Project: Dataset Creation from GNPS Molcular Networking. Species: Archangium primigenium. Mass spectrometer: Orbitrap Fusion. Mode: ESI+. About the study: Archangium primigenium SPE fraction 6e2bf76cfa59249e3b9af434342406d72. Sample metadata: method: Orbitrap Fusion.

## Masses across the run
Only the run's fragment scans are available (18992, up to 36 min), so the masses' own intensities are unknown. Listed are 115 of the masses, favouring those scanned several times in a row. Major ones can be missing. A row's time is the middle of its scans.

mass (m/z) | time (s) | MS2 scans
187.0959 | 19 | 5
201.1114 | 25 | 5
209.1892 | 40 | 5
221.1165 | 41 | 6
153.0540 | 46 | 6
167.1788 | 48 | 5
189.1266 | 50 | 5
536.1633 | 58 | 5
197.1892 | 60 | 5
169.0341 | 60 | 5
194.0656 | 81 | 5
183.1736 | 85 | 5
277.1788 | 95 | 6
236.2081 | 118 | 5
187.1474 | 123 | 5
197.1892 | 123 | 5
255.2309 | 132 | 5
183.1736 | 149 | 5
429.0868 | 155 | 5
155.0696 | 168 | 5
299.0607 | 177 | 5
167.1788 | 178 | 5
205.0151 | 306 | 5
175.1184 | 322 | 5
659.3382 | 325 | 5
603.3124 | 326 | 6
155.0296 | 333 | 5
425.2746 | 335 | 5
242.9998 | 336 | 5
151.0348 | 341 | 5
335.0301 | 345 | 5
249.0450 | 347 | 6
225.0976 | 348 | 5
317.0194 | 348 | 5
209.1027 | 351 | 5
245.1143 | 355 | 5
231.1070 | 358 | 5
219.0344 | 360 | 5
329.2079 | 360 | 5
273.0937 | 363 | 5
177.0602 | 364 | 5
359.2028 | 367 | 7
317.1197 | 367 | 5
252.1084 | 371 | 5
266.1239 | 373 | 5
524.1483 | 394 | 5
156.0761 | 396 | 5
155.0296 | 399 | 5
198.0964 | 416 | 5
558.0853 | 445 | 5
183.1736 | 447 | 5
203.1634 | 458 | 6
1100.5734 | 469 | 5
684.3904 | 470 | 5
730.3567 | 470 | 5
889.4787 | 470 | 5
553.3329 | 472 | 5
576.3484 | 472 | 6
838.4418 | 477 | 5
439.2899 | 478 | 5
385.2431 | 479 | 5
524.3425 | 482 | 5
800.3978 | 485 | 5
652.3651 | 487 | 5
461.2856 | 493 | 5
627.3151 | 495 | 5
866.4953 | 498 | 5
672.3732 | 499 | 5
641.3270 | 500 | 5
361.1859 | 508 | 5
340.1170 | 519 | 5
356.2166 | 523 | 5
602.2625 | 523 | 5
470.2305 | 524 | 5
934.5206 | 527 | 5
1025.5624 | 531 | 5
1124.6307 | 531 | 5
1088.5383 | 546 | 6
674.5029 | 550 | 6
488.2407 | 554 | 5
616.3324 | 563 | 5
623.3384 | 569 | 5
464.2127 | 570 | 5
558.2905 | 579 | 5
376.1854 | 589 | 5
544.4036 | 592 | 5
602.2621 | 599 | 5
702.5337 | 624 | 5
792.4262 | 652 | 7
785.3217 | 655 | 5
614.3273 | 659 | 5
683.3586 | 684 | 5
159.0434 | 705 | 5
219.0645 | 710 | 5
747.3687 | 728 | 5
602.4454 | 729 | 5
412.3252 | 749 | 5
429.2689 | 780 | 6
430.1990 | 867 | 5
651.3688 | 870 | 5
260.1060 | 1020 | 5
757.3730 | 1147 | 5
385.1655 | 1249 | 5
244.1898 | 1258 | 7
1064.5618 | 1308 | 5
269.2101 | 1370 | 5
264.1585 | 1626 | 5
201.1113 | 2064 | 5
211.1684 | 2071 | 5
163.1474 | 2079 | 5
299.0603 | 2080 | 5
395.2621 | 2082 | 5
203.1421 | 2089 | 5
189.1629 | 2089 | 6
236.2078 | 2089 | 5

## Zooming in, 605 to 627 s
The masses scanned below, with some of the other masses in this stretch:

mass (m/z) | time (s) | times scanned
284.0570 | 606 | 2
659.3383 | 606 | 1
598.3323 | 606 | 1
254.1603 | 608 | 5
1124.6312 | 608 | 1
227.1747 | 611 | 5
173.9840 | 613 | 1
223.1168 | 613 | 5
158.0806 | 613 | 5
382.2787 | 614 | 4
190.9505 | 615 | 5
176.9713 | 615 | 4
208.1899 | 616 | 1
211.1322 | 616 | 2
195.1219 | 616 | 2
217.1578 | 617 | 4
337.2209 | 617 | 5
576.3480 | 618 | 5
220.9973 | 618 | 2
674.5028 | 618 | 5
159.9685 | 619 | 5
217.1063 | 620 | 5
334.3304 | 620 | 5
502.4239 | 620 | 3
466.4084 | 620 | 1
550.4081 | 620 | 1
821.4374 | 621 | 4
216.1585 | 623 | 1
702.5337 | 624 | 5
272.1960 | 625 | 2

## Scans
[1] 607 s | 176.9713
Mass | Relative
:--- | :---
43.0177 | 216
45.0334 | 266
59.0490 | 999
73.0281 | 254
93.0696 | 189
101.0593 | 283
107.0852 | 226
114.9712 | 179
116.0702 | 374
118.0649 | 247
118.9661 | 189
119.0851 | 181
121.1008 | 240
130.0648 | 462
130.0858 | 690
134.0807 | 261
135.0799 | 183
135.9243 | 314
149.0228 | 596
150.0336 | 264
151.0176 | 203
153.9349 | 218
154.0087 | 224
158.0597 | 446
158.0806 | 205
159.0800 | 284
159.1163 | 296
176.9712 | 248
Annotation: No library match. Formula: undetermined.

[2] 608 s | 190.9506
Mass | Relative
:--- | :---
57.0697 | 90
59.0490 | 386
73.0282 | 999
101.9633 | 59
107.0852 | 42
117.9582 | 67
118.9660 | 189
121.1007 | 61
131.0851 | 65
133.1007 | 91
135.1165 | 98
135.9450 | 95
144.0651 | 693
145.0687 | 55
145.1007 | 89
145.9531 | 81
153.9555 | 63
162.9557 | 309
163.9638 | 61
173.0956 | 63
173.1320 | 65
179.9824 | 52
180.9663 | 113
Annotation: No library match. Formula: undetermined. Losses from the precursor: CO to 162.9557.

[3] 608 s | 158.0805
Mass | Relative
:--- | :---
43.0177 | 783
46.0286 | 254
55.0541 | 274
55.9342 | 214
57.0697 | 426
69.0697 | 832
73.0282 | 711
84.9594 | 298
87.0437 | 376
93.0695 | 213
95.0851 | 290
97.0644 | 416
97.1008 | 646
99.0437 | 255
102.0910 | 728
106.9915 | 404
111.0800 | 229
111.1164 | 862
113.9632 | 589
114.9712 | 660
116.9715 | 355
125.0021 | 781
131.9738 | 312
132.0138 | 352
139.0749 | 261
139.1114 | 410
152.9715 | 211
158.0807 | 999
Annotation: Ion formula probably C7H12NO3+. The call may need more than this one scan.

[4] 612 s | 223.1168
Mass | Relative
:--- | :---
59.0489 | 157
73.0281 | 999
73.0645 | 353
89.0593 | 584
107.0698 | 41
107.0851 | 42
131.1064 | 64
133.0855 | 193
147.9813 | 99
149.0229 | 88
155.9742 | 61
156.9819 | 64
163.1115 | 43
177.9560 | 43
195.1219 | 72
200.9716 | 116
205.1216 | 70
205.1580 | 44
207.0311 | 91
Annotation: Tentatively 2-[2-[2-(2-hydroxyethoxy)ethoxy]ethoxy]ethyl formate, O=COCCOCCOCCOCCO (C9H18O6, [M+H]+).
Fragment ions:
- 59.0489: C3H7O+
- 73.0281: C3H5O2+
- 73.0645: C4H9O+
- 89.0593: C4H9O2+
- 107.0698: C4H11O3+
- 107.0851: C8H11+
- 131.1064: C7H15O2+ (loss of C2H4O4)
- 133.0855: C6H13O3+ (loss of C3H6O3)
- 195.1219: C8H19O5+ (loss of CO)
Possible structures for C9H18O6 [M+H]+ (probability):
- 2-[2-[2-(2-hydroxyethoxy)ethoxy]ethoxy]ethyl formate, O=COCCOCCOCCOCCO (0.50)
- none of these (0.50)

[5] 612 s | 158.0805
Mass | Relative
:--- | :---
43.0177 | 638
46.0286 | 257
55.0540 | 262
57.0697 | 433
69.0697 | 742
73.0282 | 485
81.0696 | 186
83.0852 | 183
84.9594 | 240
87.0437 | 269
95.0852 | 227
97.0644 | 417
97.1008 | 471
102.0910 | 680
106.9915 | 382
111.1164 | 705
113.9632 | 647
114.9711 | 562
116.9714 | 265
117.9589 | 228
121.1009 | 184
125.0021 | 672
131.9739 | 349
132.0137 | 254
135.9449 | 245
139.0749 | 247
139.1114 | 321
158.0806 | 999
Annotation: Ion formula probably C7H12NO3+. The call may need more than this one scan.

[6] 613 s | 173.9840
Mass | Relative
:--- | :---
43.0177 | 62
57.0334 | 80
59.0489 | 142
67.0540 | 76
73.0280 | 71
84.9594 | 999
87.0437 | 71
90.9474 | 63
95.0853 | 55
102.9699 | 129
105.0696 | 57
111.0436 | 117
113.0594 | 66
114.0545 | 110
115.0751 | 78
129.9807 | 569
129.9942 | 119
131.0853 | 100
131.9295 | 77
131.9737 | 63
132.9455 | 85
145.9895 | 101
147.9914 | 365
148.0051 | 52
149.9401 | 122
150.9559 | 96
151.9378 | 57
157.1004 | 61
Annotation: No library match. Formula: undetermined. Losses from the precursor: CO to 145.9895, CO2 to 129.9942. By mass alone: 43.0177 C2H3O+.

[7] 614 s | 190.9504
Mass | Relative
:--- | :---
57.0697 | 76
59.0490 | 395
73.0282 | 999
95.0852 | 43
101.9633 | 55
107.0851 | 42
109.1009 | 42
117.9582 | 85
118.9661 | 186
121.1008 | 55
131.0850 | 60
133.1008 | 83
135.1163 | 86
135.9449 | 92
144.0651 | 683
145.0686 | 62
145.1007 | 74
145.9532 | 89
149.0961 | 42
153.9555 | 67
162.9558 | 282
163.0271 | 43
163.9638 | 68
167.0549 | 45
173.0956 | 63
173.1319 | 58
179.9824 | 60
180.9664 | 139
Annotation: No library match. Formula: undetermined. Losses from the precursor: CO to 162.9558.

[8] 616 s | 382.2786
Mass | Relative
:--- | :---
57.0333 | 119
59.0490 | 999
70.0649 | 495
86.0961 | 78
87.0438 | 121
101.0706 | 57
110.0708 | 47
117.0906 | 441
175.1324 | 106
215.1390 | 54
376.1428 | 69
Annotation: Composition C18H40NO7+; not identified further.
Fragment ions:
- 57.0333: C3H5O+
- 59.0490: C3H7O+
- 87.0438: C4H7O2+
- 117.0906: C6H13O2+
- 175.1324: C9H19O3+

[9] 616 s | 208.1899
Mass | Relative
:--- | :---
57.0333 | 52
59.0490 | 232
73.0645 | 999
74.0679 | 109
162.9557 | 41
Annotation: C10H26NO3+; most likely C10H22O3 as [M+NH4]+. No structure assigned. Class: Organooxygen compounds.
Fragment ions:
- 57.0333: C3H5O+
- 59.0490: C3H7O+
- 73.0645: C4H9O+

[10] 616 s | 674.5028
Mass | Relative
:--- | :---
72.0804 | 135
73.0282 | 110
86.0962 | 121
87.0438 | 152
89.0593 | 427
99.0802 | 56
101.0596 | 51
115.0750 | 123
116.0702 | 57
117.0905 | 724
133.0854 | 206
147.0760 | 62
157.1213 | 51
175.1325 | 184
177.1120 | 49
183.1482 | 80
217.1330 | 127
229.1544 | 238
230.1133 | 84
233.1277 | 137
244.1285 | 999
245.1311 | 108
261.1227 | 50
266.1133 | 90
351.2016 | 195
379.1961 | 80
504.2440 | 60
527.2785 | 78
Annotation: Composition C33H72NO12+; not identified further. Class: Organooxygen compounds.
Fragment ions:
- 73.0282: C3H5O2+
- 87.0438: C4H7O2+
- 89.0593: C4H9O2+
- 99.0802: C6H11O+
- 101.0596: C5H9O2+
- 115.0750: C6H11O2+
- 117.0905: C6H13O2+
- 133.0854: C6H13O3+
- 157.1213: C9H17O2+
- 175.1325: C9H19O3+
- 177.1120: C8H17O4+

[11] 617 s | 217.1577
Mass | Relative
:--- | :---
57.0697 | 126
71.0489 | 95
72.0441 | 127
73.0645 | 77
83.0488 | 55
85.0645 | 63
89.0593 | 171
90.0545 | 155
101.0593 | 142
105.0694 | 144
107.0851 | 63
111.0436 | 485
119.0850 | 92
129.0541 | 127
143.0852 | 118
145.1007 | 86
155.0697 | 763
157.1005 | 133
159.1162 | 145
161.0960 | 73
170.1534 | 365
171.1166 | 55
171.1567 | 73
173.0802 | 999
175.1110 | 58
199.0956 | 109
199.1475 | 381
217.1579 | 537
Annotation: Ion formula probably C15H21O+. Some main peaks are unassigned, so the spectrum may be mixed.

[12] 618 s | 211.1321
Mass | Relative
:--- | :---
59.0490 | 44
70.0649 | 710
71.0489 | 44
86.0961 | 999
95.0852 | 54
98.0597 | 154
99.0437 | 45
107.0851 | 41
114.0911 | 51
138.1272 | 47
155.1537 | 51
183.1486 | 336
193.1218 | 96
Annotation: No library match. Formula: undetermined. By mass alone: 95.0852 C7H11+, 86.0961 C5H12N+. Possible markers: 86.0961 (leucine or isoleucine immonium).

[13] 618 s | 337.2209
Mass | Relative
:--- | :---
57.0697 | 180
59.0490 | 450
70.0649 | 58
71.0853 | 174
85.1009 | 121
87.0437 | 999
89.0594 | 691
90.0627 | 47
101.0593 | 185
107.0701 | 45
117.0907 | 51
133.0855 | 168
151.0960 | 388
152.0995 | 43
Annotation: C16H33O7+; most likely C16H32O7 as [M+H]+. No structure assigned.
Fragment ions:
- 57.0697: C4H9+
- 59.0490: C3H7O+
- 71.0853: C5H11+
- 85.1009: C6H13+
- 87.0437: C4H7O2+
- 89.0594: C4H9O2+
- 101.0593: C5H9O2+
- 107.0701: C4H11O3+
- 117.0907: C6H13O2+
- 133.0855: C6H13O3+
- 151.0960: C6H15O4+

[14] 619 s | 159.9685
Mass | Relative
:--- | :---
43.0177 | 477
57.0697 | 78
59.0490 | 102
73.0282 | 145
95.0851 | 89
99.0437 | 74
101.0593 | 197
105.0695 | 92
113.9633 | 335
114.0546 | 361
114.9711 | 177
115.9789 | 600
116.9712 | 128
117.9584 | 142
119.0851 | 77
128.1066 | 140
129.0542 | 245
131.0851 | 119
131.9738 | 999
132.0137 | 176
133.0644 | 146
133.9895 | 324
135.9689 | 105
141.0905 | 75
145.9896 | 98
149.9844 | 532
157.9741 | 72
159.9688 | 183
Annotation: Reads as iron adduct ion (FeC3H6NO3+).

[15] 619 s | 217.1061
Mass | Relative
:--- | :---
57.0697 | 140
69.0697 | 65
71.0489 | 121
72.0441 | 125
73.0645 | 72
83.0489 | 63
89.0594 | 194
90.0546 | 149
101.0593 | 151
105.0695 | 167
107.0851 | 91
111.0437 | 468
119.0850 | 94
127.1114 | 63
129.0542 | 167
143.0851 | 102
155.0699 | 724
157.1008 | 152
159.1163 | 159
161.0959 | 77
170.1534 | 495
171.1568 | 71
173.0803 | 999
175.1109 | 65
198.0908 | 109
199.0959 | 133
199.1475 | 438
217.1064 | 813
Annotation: Ion formula probably C10H17O5+.
Fragment ions:
- 57.0697: C4H9+
- 69.0697: C5H9+
- 71.0489: C4H7O+
- 73.0645: C4H9O+
- 83.0489: C5H7O+
- 89.0594: C4H9O2+
- 101.0593: C5H9O2+
- 105.0695: C8H9+
- 107.0851: C8H11+
- 111.0437: C6H7O2+
- 119.0850: C9H11+
- 127.1114: C8H15O+ (loss of C2H2O4)
- 129.0542: C6H9O3+ (loss of C4H8O2)
- 155.0699: C8H11O3+ (loss of C2H6O2)
- 173.0803: C8H13O4+ (loss of C2H4O)
- 199.0959: C10H15O4+ (loss of H2O)
- 217.1064: C10H17O5+ (precursor)

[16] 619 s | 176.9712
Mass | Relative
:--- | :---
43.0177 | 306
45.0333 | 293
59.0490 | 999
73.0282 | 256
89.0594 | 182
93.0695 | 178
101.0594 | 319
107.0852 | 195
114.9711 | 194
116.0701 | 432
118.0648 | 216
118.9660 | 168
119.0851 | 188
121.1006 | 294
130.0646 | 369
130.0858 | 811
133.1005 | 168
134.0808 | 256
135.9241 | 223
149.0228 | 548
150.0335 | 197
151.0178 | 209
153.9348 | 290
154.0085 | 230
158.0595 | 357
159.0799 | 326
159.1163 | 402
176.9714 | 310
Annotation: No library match. Formula: undetermined.

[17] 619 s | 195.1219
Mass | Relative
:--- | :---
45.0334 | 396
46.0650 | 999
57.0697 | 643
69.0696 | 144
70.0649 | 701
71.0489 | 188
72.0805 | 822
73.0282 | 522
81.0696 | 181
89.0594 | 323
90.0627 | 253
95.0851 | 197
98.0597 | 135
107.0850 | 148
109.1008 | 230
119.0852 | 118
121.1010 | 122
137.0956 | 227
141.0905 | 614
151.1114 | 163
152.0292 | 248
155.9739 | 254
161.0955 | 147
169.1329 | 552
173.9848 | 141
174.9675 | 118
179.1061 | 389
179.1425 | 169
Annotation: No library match. Formula: undetermined. Losses from the precursor: 3 H2O to 141.0905. By mass alone: 121.1010 C9H13+, 119.0852 C9H11+, 98.0597 C5H8NO+, 89.0594 C4H9O2+, 81.0696 C6H9+, 72.0805 C4H10N+, 70.0649 C4H8N+, 69.0696 C5H9+, 57.0697 C4H9+, 46.0650 C2H8N+, 45.0334 C2H5O+. Possible markers: 89.0594 (polyethylene glycol unit), 70.0649 (proline immonium).

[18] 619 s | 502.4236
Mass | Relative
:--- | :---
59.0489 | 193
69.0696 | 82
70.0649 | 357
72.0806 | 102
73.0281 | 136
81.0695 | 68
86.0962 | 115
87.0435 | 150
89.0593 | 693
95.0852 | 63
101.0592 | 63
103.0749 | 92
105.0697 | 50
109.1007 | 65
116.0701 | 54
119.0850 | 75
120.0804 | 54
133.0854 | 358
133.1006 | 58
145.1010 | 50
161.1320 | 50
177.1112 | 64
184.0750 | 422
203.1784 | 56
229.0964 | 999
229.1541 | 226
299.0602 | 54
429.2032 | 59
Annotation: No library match. Formula: undetermined. By mass alone: 133.1006 C10H13+, 133.0854 C6H13O3+, 120.0804 C8H10N+, 119.0850 C9H11+, 116.0701 C5H10NO2+, 109.1007 C8H13+, 105.0697 C8H9+, 103.0749 C5H11O2+, 101.0592 C5H9O2+, 95.0852 C7H11+, 89.0593 C4H9O2+, 87.0435 C4H7O2+, 86.0962 C5H12N+, 81.0695 C6H9+, 73.0281 C3H5O2+, 72.0806 C4H10N+, 70.0649 C4H8N+, 69.0696 C5H9+, 59.0489 C3H7O+. Possible markers: 133.0854 (polyethylene glycol unit), 89.0593 (polyethylene glycol unit), 70.0649 (proline immonium).

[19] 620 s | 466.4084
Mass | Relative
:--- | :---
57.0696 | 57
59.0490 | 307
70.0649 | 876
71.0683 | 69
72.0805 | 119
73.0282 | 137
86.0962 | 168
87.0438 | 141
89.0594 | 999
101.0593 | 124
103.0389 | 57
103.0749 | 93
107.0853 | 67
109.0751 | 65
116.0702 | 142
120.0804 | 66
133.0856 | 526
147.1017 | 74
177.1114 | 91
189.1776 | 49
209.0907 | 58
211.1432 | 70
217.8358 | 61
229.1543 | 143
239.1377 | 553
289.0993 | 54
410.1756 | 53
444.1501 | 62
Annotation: Ion formula probably C25H56NO6+. The call may need more than this one scan.
Fragment ions:
- 57.0696: C4H9+
- 59.0490: C3H7O+
- 73.0282: C3H5O2+
- 87.0438: C4H7O2+
- 101.0593: C5H9O2+
- 103.0389: C4H7O3+
- 103.0749: C5H11O2+
- 107.0853: C8H11+
- 147.1017: C7H15O3+

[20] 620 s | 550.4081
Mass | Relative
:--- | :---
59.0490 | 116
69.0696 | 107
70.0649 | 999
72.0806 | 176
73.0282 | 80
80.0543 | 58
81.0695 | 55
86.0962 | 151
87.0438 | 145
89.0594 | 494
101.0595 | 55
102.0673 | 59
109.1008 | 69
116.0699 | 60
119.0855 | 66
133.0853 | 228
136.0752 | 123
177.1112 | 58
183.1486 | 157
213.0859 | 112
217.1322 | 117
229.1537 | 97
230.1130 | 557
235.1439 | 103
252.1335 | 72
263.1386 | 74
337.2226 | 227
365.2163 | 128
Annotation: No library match. Formula: undetermined. By mass alone: 136.0752 C8H10NO+, 133.0853 C6H13O3+, 119.0855 C9H11+, 116.0699 C5H10NO2+, 109.1008 C8H13+, 101.0595 C5H9O2+, 89.0594 C4H9O2+, 87.0438 C4H7O2+, 86.0962 C5H12N+, 81.0695 C6H9+, 73.0282 C3H5O2+, 72.0806 C4H10N+, 70.0649 C4H8N+, 69.0696 C5H9+, 59.0490 C3H7O+. Possible markers: 133.0853 (polyethylene glycol unit), 89.0594 (polyethylene glycol unit), 86.0962 (leucine or isoleucine immonium).

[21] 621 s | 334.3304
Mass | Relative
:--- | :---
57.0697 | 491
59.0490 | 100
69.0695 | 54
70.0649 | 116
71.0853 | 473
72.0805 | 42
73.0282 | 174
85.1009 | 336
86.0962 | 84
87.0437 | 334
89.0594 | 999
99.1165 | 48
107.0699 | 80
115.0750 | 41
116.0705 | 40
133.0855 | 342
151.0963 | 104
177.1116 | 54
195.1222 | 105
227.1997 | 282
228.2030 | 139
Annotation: C19H44NO3+; most likely C19H40O3 as [M+NH4]+. No structure assigned.
Fragment ions:
- 57.0697: C4H9+
- 59.0490: C3H7O+
- 69.0695: C5H9+
- 71.0853: C5H11+
- 73.0282: C3H5O2+
- 85.1009: C6H13+
- 87.0437: C4H7O2+
- 99.1165: C7H15+
- 107.0699: C4H11O3+
- 115.0750: C6H11O2+
Possible structures for C19H40O3 [M+NH4]+ (probability):
- 2-(2-pentadecoxyethoxy)ethanol, CCCCCCCCCCCCCCCOCCOCCO (0.46)
- none of these (0.54)

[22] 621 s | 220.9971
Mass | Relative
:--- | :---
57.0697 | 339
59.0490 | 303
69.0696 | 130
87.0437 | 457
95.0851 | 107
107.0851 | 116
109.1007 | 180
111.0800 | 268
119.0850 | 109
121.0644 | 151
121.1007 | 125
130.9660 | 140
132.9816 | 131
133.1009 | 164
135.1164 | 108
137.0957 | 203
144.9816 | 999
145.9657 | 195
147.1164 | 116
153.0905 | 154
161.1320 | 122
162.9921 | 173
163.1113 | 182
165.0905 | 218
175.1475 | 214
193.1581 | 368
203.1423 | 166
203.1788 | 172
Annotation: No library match. Formula: undetermined. Losses from the precursor: C2H5NO2 to 145.9657.

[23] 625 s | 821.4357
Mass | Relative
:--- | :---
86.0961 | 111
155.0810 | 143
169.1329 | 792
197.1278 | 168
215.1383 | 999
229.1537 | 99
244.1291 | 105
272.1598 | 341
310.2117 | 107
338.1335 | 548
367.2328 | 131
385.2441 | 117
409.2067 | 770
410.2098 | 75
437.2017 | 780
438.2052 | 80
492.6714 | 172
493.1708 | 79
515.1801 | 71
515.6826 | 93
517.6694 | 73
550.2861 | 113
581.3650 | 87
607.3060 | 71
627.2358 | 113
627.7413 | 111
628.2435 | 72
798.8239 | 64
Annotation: C38H61N8O12+; most likely C38H60N8O12 as [M+H]+. No structure assigned.
Fragment ions:
- 86.0961: C5H12N+
- 155.0810: C7H11N2O2+
- 169.1329: C9H17N2O+
- 197.1278: C10H17N2O2+
- 215.1383: C10H19N2O3+
- 229.1537: C11H21N2O3+
- 272.1598: C12H22N3O4+
- 310.2117: C16H28N3O3+
- 338.1335: C15H20N3O6+
- 409.2067: C19H29N4O6+
- 550.2861: C26H40N5O8+
- 607.3060: C28H43N6O9+
- 627.2358: C24H35N8O12+
Possible structures for C38H60N8O12 [M+H]+ (probability):
- CC(C)CC(NC(=O)C(NC(=O)C1CCCN1C(=O)C(CCC(=O)O)NC(=O)C1CCC(=O)N1)C(C)C)C(=O)NCC(=O)N1CCCC1C(=O)NC(C(=O)O)C(C)C (in silico) (0.20)
- none of these (0.80)

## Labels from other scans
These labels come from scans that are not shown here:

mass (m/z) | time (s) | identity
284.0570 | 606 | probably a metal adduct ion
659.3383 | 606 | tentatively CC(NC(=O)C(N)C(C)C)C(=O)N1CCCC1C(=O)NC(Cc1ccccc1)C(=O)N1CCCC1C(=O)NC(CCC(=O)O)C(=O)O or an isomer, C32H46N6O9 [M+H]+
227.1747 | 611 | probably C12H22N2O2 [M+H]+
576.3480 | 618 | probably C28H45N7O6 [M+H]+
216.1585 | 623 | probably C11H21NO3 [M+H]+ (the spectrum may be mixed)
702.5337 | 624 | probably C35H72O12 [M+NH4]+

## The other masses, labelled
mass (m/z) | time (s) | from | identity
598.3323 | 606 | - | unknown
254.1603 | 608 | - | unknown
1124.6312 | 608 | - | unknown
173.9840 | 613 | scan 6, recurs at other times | unknown (perhaps background, or a peak's tail)
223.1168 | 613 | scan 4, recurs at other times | tentatively 2-[2-[2-(2-hydroxyethoxy)ethoxy]ethoxy]ethyl formate, C9H18O6 [M+H]+, usually a lab contaminant (perhaps background, or a peak's tail)
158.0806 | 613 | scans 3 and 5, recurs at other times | tentatively C7H12NO3+ (perhaps background, or a peak's tail)
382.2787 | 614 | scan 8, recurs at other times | C18H40NO7+ (perhaps background, or a peak's tail)
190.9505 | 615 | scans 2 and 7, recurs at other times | unknown (perhaps background, or a peak's tail)
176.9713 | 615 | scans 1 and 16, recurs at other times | unknown (perhaps background, or a peak's tail)
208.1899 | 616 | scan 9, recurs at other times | probably C10H22O3 [M+NH4]+ (perhaps background, or a peak's tail)
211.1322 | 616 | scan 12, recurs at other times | unknown (perhaps background, or a peak's tail)
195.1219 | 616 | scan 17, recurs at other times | unknown (perhaps background, or a peak's tail)
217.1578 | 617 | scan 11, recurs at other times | tentatively C15H21O+ (the spectrum may be mixed) (perhaps background, or a peak's tail)
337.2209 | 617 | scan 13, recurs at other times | probably C16H32O7 [M+H]+ (perhaps background, or a peak's tail)
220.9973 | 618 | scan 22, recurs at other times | unknown (perhaps background, or a peak's tail)
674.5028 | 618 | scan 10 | C33H72NO12+
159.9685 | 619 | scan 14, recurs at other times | probably an iron adduct ion (perhaps background, or a peak's tail)
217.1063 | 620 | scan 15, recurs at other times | tentatively C10H17O5+ (perhaps background, or a peak's tail)
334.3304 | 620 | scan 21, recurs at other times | probably C19H40O3 [M+NH4]+ (perhaps background, or a peak's tail)
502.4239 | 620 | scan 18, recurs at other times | unknown (perhaps background, or a peak's tail)
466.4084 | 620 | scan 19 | tentatively C25H56NO6+
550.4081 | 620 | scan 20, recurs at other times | unknown (perhaps background, or a peak's tail)
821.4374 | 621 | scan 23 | probably C38H60N8O12 [M+H]+
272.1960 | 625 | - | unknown